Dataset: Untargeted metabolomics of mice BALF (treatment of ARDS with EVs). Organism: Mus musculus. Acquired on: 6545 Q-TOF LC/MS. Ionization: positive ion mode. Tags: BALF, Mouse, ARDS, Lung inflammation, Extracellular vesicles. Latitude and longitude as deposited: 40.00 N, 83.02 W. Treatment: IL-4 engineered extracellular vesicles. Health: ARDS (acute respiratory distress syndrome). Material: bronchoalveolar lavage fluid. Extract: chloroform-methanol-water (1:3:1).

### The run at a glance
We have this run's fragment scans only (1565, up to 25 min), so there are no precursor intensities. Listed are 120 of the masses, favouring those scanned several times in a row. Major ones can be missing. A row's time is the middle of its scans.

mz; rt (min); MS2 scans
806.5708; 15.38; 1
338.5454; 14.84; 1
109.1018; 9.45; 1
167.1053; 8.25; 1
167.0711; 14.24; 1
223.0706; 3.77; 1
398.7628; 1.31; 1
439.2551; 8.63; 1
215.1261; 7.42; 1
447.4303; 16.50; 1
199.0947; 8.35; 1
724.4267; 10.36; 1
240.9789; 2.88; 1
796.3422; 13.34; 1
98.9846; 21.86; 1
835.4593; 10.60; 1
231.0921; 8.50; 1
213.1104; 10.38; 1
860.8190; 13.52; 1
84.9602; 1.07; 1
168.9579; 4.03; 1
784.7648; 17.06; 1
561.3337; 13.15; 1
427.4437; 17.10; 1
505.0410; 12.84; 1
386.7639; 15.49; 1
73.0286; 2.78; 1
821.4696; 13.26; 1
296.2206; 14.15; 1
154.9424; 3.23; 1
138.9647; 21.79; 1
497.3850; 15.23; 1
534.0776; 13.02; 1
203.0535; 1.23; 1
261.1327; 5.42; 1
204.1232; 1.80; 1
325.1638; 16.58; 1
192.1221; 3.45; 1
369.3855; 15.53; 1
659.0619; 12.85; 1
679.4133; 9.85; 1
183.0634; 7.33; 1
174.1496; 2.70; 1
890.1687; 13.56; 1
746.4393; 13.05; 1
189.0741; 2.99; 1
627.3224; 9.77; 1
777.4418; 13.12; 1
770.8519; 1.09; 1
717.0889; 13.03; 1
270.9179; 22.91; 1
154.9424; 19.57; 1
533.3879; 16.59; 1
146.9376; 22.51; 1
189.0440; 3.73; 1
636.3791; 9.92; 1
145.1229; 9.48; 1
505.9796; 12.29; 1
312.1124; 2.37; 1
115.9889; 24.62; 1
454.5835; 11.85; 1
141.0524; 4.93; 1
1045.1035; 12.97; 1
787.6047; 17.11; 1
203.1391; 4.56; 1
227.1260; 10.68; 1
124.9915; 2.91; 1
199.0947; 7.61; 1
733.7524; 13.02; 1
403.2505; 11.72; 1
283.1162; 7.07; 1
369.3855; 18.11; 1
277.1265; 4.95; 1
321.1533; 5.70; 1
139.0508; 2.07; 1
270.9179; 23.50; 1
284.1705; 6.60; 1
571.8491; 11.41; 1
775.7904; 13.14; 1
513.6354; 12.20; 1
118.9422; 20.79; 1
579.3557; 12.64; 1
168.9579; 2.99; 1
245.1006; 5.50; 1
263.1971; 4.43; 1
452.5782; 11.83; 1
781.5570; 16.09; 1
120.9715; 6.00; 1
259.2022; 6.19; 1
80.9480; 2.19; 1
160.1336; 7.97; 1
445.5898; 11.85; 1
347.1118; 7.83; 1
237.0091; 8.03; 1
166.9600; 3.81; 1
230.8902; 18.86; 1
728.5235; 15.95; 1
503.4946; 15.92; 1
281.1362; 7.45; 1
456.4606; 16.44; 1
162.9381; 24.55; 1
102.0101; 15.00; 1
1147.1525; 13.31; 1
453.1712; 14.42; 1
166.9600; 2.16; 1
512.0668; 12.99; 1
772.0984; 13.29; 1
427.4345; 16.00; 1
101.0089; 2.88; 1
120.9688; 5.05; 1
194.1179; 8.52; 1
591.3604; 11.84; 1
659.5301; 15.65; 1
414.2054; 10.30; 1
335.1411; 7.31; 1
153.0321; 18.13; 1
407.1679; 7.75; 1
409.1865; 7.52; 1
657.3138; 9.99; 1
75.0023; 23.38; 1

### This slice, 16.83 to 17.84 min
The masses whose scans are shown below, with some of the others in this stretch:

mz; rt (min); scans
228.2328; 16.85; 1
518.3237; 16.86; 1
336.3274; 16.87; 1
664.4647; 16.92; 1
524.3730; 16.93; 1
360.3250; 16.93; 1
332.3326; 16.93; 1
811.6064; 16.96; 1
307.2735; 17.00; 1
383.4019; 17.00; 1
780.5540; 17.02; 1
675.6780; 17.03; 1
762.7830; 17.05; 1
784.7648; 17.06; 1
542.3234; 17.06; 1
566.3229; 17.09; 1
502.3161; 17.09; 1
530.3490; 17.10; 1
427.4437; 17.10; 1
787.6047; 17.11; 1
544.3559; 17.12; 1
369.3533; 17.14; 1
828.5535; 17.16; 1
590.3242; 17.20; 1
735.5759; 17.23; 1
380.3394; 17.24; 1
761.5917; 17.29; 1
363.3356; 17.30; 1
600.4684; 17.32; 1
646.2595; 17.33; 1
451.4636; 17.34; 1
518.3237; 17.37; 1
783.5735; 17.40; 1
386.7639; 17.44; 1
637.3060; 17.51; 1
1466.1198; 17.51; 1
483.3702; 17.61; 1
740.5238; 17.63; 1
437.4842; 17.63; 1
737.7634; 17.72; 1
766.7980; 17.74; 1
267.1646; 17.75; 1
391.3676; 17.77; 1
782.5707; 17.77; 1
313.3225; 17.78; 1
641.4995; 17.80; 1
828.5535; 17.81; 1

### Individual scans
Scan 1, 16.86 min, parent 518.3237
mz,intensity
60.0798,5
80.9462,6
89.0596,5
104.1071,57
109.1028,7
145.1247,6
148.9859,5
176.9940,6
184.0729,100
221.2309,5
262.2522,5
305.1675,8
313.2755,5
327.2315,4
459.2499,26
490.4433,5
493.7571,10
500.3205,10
Precursor loses C3H9N to 459.2499. Composition C24H50NNaO7P+; not identified further. A better scan would help confirm this.

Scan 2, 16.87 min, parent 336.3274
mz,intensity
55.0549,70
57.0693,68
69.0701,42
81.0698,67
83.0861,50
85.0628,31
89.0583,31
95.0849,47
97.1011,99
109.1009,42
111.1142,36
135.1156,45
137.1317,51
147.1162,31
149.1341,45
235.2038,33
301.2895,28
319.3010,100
Precursor loses NH3 to 319.3010, H2O + NH3 to 301.2895. Tentatively the lipid FA 22:2 amide (C22H41NO, [M+H]+).

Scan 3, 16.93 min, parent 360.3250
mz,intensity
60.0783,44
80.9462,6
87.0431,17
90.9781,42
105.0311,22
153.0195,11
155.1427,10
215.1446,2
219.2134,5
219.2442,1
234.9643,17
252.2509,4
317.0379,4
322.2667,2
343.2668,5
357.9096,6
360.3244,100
Composition C22H43NNaO+; not identified further. Another ion of the same compound would help confirm this.

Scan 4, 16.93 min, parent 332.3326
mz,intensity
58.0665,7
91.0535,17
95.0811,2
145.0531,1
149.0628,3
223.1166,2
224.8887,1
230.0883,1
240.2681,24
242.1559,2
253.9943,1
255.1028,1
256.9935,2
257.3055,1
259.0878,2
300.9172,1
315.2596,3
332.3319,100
[M]+ of C23H42N; probably Benzyl-dimethyl-tetradecylammonium, CCCCCCCCCCCCCC[N+](C)(C)Cc1ccccc1 or a near isomer. A better scan would help confirm this.

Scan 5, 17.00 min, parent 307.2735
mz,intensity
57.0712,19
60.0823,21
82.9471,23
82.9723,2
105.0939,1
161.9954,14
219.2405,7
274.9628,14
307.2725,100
Composition C17H36N2NaO+; not identified further. Another ion of the same compound would help confirm this.

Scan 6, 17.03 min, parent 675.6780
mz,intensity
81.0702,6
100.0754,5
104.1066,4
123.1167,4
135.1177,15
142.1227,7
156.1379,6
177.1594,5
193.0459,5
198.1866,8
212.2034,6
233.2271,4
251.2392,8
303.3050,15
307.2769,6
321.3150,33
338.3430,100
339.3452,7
Ion formula probably C44H87N2O2+.

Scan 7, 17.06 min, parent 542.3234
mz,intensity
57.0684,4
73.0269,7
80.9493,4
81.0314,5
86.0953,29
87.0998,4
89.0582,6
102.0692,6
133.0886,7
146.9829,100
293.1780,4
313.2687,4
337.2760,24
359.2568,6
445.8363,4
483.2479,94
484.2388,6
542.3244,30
Precursor loses C3H9N to 483.2479. Likely formula C26H50NO7P ([M+Na]+, ion C26H50NNaO7P+). Likely class: Glycerophospholipids.

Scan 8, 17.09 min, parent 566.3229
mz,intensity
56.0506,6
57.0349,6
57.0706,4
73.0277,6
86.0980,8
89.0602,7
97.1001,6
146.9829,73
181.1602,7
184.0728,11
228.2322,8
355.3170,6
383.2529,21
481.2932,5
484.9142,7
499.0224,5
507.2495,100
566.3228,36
Precursor loses C3H9N to 507.2495. Probably LPC 20:4, C28H50NO7P, as [M+Na]+.

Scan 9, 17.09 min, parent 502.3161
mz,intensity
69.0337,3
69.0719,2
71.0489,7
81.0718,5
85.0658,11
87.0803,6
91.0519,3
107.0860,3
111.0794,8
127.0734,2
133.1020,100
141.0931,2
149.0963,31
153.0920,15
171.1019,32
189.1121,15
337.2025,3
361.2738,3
[M+NH4]+ of C29H40O6, probably CCCc1ccc(C2OC(C(O)CO)C3OC(c4ccc(CCC)cc4)OC(CCC)C3O2)cc1.
Possible structures for C29H40O6 [M+NH4]+ (probability): CCCc1ccc(C2OC(C(O)CO)C3OC(c4ccc(CCC)cc4)OC(CCC)C3O2)cc1 0.79; none of these 0.21

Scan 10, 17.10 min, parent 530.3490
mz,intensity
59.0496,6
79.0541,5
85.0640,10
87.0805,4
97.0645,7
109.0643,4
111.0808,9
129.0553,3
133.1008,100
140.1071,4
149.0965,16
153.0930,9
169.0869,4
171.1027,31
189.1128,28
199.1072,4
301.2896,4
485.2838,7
Likely formula C31H44O6 ([M+NH4]+, ion C31H48NO6+).

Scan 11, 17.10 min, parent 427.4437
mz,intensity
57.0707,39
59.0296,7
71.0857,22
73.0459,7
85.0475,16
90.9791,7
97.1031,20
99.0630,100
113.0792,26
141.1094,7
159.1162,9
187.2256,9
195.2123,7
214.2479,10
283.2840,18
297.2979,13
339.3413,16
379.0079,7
No confident formula. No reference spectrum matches.

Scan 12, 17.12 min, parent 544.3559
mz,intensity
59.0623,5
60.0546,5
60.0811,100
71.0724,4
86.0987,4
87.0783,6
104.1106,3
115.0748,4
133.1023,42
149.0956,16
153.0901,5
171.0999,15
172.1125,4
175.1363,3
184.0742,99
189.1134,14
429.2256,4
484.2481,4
No confident formula. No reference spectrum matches.

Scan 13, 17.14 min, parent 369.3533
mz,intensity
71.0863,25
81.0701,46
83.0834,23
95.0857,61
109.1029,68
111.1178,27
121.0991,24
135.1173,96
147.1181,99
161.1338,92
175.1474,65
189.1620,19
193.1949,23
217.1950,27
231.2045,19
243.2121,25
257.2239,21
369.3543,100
[M+H-2H2O]+ of C27H48O2; a weak lead is 5-beta-cholestan-3-beta,6-beta-diol, CC(C)CCCC(C)C1CCC2C3CC(O)C4CC(O)CCC4(C)C3CCC12C or something close to it.

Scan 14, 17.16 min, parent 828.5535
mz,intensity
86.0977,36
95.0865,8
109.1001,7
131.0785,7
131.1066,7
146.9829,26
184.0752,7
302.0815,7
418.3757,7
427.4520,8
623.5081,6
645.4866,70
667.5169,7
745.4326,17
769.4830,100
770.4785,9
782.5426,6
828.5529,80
Likely formula C46H80NO8P ([M+Na]+, ion C46H80NNaO8P+).

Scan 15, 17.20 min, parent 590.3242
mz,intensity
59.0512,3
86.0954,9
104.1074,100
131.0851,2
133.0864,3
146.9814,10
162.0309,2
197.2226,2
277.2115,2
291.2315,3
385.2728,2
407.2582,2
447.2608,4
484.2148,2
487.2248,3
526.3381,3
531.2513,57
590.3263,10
Precursor loses C3H9N to 531.2513. Tentatively the lipid LPC 22:6 (C30H50NO7P, [M+Na]+).

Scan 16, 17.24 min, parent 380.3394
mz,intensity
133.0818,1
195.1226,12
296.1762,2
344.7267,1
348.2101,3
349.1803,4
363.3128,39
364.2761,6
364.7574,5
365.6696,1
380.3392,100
Precursor loses NH3 to 363.3128. [M+NH4]+ of C20H42O5; probably 3,6,9,12-Tetraoxatetracosan-1-ol, CCCCCCCCCCCCOCCOCCOCCOCCO or a near isomer.

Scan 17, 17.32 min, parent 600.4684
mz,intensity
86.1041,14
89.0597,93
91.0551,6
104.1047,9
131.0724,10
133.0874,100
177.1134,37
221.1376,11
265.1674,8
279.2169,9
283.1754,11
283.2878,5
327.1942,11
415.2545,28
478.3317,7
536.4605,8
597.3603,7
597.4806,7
[M+NH4]+ of C30H62O10; a weak lead is Polidocanol, CCCCCCCCCCCCOCCOCCOCCOCCOCCOCCOCCOCCOCCO or something close to it.

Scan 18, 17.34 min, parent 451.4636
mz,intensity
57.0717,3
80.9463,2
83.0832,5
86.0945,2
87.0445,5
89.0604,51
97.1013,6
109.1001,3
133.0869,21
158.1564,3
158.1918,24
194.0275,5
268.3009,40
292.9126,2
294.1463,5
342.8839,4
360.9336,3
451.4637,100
Ion formula probably C29H59N2O+. A better scan would help confirm this.

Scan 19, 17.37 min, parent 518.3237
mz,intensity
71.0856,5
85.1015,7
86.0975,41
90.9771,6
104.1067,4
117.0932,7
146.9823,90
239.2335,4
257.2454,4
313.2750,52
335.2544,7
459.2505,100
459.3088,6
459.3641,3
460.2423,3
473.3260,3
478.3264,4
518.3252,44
Precursor loses C3H9N to 459.2505. Tentatively the lipid LPC 16:0 (C24H50NO7P, [M+Na]+).

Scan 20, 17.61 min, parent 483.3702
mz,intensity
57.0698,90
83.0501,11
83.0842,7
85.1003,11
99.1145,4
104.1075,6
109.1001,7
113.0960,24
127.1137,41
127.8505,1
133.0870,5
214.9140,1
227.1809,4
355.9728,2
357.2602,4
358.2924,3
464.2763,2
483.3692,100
Ion formula probably C28H51O6+. May be an in-source fragment.

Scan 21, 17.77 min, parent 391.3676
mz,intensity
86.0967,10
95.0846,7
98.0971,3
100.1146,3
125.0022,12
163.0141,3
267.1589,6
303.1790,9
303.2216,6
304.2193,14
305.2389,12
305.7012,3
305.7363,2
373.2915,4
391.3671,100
No confident formula. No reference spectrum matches.

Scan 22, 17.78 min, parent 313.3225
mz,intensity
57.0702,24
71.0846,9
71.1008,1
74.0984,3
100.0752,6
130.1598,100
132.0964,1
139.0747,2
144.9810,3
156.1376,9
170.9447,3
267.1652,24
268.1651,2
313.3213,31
Likely formula C19H40N2O ([M+H]+, ion C19H41N2O+). A better scan would help confirm this.
Possible structures for C19H40N2O [M+H]+ (probability): 1-decyl-3-octylurea, CCCCCCCCCCNC(=O)NCCCCCCCC 0.41; none of these 0.59

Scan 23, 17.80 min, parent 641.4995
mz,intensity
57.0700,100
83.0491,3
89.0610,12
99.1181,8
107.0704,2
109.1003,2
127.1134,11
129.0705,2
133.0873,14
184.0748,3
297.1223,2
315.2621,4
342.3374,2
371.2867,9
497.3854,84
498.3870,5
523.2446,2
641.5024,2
Ion formula probably C37H69O8+. Another ion of the same compound would help confirm this.

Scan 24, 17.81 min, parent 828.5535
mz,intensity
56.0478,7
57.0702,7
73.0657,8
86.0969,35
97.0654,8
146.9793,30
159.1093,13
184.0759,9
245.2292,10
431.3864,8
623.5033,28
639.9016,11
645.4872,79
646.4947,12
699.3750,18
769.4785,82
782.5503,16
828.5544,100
Precursor loses CH2O2 to 782.5503, C3H9N to 769.4785. Likely formula C46H80NO8P ([M+Na]+, ion C46H80NNaO8P+). Likely class: Glycerophospholipids.

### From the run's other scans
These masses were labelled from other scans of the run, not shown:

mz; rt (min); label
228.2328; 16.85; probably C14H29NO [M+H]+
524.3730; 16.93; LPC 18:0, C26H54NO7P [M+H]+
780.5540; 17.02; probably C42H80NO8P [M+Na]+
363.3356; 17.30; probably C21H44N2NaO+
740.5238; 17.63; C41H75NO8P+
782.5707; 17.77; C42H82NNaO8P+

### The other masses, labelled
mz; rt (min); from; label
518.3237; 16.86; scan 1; probably C24H50NNaO7P+
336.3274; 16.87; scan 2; tentatively FA 22:2 amide, C22H41NO [M+H]+, usually a lab contaminant
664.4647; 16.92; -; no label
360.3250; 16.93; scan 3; probably C22H43NNaO+
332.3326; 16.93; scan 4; likely Benzyl-dimethyl-tetradecylammonium or an isomer, C23H42N [M]+, usually a lab contaminant
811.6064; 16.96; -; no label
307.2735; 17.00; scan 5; probably C17H36N2NaO+
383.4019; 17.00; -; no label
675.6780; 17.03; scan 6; tentatively C44H87N2O2+
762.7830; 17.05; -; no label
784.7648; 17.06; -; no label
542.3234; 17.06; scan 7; probably C26H50NO7P [M+Na]+
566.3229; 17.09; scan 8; likely LPC 20:4, C28H50NO7P [M+Na]+
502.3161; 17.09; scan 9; likely CCCc1ccc(C2OC(C(O)CO)C3OC(c4ccc(CCC)cc4)OC(CCC)C3O2)cc1, C29H40O6 [M+NH4]+
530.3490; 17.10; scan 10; probably C31H44O6 [M+NH4]+
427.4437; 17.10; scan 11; no label
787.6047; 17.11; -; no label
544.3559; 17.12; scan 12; no label
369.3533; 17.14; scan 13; tentatively 5-beta-cholestan-3-beta,6-beta-diol or an isomer, C27H48O2 [M+H-2H2O]+
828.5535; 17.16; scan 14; probably C46H80NO8P [M+Na]+
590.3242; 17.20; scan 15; tentatively LPC 22:6, C30H50NO7P [M+Na]+
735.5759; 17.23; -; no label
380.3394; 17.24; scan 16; likely 3,6,9,12-Tetraoxatetracosan-1-ol or an isomer, C20H42O5 [M+NH4]+, usually a lab contaminant
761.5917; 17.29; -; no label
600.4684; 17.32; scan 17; tentatively Polidocanol or an isomer, C30H62O10 [M+NH4]+, usually a lab contaminant
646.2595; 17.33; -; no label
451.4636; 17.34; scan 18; tentatively C29H59N2O+
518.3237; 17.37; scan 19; tentatively LPC 16:0, C24H50NO7P [M+Na]+
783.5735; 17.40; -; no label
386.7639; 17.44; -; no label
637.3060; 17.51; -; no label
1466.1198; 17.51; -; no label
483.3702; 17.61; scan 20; tentatively C28H51O6+
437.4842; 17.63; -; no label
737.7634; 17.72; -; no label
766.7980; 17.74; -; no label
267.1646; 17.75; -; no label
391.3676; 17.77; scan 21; no label
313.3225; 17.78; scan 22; probably C19H40N2O [M+H]+
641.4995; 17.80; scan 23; tentatively C37H69O8+
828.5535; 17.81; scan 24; probably C46H80NO8P [M+Na]+